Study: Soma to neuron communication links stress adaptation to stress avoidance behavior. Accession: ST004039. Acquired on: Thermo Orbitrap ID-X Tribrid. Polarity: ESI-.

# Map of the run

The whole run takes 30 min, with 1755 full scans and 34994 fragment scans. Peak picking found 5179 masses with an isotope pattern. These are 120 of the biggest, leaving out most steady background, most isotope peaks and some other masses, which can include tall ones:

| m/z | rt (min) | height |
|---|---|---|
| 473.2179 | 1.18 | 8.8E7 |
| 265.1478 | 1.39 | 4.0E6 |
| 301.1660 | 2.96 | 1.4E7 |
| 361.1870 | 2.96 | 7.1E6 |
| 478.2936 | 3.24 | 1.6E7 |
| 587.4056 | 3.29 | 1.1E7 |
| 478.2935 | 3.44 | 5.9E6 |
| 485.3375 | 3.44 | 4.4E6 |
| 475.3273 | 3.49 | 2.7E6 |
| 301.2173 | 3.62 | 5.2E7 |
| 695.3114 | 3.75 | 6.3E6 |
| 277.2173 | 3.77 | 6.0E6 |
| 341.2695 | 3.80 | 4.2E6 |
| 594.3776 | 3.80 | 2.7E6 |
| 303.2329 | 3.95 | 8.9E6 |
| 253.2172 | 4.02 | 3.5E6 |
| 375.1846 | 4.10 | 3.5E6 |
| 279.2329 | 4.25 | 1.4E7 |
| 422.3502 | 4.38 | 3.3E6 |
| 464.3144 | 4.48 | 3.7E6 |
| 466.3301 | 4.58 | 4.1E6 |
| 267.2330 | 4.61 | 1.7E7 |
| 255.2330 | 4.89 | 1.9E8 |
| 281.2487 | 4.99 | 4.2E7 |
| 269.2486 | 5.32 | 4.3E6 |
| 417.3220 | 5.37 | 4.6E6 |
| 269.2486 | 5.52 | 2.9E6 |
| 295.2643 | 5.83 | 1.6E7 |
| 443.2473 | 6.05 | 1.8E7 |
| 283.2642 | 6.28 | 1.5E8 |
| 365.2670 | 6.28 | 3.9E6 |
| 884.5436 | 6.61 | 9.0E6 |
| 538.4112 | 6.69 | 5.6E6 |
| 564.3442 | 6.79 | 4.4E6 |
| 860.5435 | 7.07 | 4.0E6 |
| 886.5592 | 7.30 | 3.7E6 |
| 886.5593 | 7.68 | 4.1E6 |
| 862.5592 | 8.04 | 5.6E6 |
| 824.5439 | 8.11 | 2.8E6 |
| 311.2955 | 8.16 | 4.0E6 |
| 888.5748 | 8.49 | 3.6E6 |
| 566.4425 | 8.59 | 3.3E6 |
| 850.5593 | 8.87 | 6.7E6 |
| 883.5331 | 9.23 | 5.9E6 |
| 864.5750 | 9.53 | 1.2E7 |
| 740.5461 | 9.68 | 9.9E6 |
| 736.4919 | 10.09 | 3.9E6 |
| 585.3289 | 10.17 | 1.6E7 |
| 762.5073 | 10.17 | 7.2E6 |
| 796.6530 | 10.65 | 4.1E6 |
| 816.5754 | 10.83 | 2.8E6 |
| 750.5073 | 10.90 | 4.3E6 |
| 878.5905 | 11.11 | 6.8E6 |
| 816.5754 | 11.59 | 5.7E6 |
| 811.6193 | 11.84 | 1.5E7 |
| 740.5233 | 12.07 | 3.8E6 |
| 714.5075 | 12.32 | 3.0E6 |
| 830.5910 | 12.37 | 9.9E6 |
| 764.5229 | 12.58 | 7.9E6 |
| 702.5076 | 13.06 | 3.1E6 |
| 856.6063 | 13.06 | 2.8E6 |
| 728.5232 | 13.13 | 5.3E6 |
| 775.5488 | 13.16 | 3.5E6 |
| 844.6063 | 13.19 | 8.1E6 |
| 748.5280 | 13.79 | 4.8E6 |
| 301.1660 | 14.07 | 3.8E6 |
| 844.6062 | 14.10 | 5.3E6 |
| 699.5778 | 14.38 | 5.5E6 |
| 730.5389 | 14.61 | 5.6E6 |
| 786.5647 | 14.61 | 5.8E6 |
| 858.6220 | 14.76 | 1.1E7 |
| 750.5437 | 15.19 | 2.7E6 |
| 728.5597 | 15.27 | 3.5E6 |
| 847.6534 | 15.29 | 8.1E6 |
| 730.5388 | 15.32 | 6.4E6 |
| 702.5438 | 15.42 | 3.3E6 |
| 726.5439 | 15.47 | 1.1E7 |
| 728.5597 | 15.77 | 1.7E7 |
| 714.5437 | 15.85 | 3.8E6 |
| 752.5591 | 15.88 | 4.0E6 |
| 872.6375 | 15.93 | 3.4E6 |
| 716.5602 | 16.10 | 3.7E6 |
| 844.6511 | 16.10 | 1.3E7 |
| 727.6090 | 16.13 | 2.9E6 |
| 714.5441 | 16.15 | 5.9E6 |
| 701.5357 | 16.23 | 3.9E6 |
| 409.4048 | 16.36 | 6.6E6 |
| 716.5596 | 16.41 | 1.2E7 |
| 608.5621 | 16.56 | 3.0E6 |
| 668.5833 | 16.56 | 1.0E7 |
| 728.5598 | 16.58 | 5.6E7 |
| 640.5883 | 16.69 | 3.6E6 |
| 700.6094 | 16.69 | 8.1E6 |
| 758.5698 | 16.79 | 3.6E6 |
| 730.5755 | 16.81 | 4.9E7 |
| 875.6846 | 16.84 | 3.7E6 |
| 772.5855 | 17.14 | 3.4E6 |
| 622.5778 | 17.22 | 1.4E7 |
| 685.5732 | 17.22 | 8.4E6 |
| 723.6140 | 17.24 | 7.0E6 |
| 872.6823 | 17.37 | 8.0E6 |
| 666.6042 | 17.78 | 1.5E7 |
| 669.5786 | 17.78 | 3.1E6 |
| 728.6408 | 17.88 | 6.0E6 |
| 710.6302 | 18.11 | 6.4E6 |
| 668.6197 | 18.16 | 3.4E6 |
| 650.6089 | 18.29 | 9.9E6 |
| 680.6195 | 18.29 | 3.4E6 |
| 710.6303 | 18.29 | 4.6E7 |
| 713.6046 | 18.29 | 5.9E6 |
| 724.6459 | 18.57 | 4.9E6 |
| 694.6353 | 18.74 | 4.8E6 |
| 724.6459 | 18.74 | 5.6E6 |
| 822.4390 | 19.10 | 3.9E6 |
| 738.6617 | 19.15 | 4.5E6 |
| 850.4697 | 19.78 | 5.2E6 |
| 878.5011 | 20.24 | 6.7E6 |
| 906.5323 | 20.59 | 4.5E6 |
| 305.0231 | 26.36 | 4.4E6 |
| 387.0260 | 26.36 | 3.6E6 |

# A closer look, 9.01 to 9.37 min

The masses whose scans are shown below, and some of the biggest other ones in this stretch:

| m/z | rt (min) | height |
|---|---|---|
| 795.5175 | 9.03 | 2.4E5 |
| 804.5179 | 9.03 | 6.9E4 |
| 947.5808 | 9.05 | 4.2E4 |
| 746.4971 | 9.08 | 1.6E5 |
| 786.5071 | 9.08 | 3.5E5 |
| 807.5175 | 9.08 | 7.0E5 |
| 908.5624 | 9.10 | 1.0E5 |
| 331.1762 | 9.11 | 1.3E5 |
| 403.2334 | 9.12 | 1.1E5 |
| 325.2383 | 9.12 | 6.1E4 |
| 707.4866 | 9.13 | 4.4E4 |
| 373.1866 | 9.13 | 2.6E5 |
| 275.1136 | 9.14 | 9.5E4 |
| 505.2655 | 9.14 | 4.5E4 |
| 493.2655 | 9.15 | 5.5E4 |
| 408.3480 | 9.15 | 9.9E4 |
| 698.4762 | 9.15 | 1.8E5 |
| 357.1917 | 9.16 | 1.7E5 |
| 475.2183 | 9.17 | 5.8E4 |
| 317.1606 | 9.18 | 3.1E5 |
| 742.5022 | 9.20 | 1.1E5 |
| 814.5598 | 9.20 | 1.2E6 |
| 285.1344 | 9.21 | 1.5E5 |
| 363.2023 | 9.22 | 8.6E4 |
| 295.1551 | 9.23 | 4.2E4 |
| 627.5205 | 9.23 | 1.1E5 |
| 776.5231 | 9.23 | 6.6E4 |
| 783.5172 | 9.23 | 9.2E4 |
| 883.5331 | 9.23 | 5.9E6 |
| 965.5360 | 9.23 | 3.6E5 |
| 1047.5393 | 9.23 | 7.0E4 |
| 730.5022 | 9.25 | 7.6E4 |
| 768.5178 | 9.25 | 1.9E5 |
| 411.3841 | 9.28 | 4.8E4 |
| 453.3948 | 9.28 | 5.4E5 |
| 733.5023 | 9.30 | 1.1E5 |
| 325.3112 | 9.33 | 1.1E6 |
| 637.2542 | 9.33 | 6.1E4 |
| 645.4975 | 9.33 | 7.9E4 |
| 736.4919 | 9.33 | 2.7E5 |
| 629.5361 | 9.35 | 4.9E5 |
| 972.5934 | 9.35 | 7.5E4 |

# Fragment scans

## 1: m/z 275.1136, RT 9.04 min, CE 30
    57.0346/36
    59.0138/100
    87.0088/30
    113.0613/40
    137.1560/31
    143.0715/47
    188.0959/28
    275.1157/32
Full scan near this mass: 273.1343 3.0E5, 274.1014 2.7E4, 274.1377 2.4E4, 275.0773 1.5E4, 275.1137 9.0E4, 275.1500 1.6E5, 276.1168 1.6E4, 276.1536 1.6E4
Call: Ion formula probably C12H19O7-. Confidence 0.57. The spectrum may be mixed.
Peaks:
275.1157: C12H19O7- precursor
143.0715: C7H11O3-
113.0613: C6H9O2-
87.0088: C3H3O3-
59.0138: C2H3O2-
57.0346: C3H5O-

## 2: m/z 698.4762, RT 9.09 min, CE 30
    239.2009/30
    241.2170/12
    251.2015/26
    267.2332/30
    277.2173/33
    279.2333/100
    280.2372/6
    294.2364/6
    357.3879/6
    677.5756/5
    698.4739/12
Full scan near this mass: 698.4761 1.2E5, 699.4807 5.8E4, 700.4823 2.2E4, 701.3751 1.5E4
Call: Ion C38H69NO8P-, likely [M-H]- of C38H70NO8P; structure open. Confidence 0.99.
Peaks:
698.4739: C38H69NO8P- precursor
279.2333: C18H31O2-
277.2173: C18H29O2-
267.2332: C17H31O2-
251.2015: C16H27O2-
241.2170: C15H29O2-
239.2009: C15H27O2-

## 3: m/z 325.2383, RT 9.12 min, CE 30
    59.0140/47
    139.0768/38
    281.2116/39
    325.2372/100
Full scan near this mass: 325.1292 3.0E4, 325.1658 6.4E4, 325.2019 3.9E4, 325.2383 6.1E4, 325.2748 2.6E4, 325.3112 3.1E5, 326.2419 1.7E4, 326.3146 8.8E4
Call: The ion is C19H33O4-. Confidence 0.98.
Peaks:
325.2372: C19H33O4- precursor
281.2116: C17H29O3-
139.0768: C8H11O2-
59.0140: C2H3O2-

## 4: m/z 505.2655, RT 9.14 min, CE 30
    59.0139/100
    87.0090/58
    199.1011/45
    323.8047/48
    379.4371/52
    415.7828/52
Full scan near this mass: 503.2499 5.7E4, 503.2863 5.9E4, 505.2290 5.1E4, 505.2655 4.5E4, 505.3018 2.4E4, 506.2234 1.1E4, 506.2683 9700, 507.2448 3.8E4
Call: Ion formula probably C24H41O11-. Another ion of the same compound would help confirm this. Much of the strong signal is not assigned to this ion. The spectrum may be mixed.

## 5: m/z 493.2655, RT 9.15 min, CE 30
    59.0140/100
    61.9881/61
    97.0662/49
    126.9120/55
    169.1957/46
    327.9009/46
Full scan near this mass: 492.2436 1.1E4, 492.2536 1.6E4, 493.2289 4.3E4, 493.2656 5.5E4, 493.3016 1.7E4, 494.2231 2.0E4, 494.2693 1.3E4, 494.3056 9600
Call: Ion formula probably C23H41O11-. Another ion of the same compound would help confirm this. Confidence 0.50. The spectrum may be mixed.
Peaks:
169.1957: C12H25-
97.0662: C6H9O-
59.0140: C2H3O2-

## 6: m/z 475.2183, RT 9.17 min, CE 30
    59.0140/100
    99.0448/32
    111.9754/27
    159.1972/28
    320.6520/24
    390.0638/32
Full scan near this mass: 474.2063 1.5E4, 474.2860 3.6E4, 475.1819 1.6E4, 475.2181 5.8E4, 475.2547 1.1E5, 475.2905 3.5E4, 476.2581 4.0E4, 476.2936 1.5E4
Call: The ion is C22H35O11-. Another ion of the same compound would help confirm this. Confidence 0.90.
Peaks:
99.0448: C5H7O2-
59.0140: C2H3O2-

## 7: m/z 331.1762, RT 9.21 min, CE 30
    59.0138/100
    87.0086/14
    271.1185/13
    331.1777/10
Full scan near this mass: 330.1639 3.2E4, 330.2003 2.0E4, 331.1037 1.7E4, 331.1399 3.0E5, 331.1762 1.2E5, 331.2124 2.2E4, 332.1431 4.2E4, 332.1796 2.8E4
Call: The ion is C16H27O7-. Confidence 0.98.
Peaks:
331.1777: C16H27O7- precursor
271.1185: C13H19O6-
87.0086: C3H3O3-
59.0138: C2H3O2-

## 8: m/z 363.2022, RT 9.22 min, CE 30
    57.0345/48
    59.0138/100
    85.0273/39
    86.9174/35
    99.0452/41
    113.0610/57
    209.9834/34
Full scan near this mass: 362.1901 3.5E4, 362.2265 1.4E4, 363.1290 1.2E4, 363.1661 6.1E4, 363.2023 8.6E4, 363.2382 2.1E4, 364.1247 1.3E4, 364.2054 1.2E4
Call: The ion is C17H31O8-. Confidence 0.94.
Peaks:
113.0610: C6H9O2-
99.0452: C5H7O2-
59.0138: C2H3O2-
57.0345: C3H5O-

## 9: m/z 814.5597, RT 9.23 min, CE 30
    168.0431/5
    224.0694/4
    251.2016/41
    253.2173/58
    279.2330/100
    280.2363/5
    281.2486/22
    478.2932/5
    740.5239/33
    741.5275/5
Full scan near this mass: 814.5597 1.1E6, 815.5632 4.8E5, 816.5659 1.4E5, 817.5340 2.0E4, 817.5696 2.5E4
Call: Fragments are those of a phosphatidylcholine. Mass fits PC 34:3, C42H78NO8P, as [M+CH3COO]-.
Peaks:
740.5239: C41H75NO8P-
478.2932: C23H45NO7P-
281.2486: C18H33O2-
279.2330: C18H31O2-
253.2173: C16H29O2-
251.2016: C16H27O2-
168.0431: C4H11NO4P-

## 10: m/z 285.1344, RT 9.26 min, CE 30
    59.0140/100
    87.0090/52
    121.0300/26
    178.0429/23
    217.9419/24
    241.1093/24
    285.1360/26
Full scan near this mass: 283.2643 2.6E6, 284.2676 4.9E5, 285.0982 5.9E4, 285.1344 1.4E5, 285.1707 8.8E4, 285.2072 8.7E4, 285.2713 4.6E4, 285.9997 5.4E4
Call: The ion is C14H21O6-. Confidence 0.99.
Peaks:
285.1360: C14H21O6- precursor
121.0300: C7H5O2-
87.0090: C3H3O3-
59.0140: C2H3O2-

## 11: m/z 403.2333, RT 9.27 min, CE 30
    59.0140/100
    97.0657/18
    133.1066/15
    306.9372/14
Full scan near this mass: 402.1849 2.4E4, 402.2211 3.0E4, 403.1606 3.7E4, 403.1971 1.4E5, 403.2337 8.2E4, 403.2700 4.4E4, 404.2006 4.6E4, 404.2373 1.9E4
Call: The ion is C20H35O8-. Confidence 0.99.
Peaks:
97.0657: C6H9O-
59.0140: C2H3O2-

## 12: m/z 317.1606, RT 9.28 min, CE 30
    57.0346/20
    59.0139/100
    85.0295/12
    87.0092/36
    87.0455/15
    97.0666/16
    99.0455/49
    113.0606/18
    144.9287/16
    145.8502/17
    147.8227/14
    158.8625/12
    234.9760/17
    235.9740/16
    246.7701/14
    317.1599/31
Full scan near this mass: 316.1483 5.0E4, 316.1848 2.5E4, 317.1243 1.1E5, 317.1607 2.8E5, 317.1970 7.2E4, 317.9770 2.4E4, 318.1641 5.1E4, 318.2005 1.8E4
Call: Ion formula probably C15H25O7-. Confidence 0.84.
Peaks:
317.1599: C15H25O7- precursor
113.0606: C6H9O2-
99.0455: C5H7O2-
97.0666: C6H9O-
87.0455: C4H7O2-
87.0092: C3H3O3-
85.0295: C4H5O2-
59.0139: C2H3O2-
57.0346: C3H5O-

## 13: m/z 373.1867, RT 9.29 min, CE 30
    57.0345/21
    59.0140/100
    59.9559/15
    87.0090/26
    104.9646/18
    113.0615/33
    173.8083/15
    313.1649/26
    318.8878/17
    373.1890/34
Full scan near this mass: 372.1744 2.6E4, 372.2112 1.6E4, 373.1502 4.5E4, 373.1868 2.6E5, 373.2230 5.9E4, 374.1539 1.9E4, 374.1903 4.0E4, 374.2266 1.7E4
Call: The ion is C18H29O8-. Confidence 0.98.
Peaks:
373.1890: C18H29O8- precursor
313.1649: C16H25O6-
113.0615: C6H9O2-
87.0090: C3H3O3-
59.0140: C2H3O2-
57.0345: C3H5O-

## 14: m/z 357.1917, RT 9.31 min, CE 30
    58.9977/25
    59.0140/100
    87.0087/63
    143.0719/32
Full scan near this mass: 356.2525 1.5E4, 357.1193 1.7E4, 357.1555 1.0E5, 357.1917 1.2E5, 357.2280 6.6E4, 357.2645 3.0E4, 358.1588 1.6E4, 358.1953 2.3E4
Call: The ion is C18H29O7-. Confidence 0.95.
Peaks:
143.0719: C7H11O3-
87.0087: C3H3O3-
59.0140: C2H3O2-

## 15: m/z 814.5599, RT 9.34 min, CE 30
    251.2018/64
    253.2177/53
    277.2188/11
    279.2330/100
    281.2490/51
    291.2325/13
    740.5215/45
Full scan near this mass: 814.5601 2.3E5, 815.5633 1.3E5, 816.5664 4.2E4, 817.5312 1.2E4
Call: PC 34:3, C42H78NO8P, [M+CH3COO]-; phosphatidylcholine by its class-specific fragments.
Peaks:
291.2325: C19H31O2-
281.2490: C18H33O2-
279.2330: C18H31O2-
253.2177: C16H29O2-
251.2018: C16H27O2-

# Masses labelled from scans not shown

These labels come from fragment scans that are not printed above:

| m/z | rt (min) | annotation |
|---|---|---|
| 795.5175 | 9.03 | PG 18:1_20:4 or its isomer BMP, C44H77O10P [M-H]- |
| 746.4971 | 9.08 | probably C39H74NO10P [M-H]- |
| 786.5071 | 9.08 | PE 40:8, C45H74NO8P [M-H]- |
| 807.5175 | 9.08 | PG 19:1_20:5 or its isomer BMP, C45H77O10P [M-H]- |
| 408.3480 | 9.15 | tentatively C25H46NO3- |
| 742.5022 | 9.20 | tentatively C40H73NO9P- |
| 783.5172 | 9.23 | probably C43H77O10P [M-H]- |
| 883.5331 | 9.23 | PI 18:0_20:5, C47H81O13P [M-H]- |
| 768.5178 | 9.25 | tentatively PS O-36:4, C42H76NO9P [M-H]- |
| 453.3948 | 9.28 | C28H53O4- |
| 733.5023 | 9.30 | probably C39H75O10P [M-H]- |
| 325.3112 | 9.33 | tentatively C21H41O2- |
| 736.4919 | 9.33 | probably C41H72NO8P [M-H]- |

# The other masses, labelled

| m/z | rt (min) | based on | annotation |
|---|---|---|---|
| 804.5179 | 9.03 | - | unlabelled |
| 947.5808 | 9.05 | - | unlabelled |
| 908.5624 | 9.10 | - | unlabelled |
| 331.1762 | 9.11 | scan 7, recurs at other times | C16H27O7- (perhaps background, or a peak's tail) |
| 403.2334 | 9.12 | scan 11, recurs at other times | C20H35O8- (perhaps background, or a peak's tail) |
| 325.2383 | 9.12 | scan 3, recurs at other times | C19H33O4- (perhaps background, or a peak's tail) |
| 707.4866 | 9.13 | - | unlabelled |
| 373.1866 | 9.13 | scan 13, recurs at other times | C18H29O8- (perhaps background, or a peak's tail) |
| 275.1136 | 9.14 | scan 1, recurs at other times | tentatively C12H19O7- (the spectrum may be mixed) (perhaps background, or a peak's tail) |
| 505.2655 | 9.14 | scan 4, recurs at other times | tentatively C24H41O11- (the spectrum may be mixed) (perhaps background, or a peak's tail) |
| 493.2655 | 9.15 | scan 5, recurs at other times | tentatively C23H41O11- (the spectrum may be mixed) (perhaps background, or a peak's tail) |
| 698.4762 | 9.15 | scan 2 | probably C38H70NO8P [M-H]- |
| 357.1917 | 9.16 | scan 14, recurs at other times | C18H29O7- (perhaps background, or a peak's tail) |
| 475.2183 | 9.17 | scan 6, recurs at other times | probably C22H35O11- (perhaps background, or a peak's tail) |
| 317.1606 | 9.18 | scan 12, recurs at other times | tentatively C15H25O7- (perhaps background, or a peak's tail) |
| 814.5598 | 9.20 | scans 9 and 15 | PC 34:3, C42H78NO8P [M+CH3COO]- |
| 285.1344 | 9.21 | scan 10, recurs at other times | C14H21O6- (perhaps background, or a peak's tail) |
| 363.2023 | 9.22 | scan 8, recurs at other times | C17H31O8- (perhaps background, or a peak's tail) |
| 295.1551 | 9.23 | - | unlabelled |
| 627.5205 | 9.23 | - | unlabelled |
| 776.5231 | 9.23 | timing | probably [M+Na-2H]- of the molecule that gives 814.5598 (PC 34:3) |
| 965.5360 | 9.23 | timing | probably [M-H+CH3COONa]- of the molecule that gives 883.5331 (PI 18:0_20:5) |
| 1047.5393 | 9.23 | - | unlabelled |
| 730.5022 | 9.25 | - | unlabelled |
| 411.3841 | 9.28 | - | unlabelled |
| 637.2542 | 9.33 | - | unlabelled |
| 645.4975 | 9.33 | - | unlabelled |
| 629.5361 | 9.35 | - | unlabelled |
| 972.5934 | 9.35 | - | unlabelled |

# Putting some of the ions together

- At 9.20 min, 2 masses probably come from one molecule, PC 34:3 (C42H78NO8P): 814.5598 [M+CH3COO]- and 776.5231 [M+Na-2H]-.
- At 9.23 min, 2 masses probably come from one molecule, PI 18:0_20:5 (C47H81O13P): 883.5331 [M-H]- and 965.5360 [M-H+CH3COONa]-.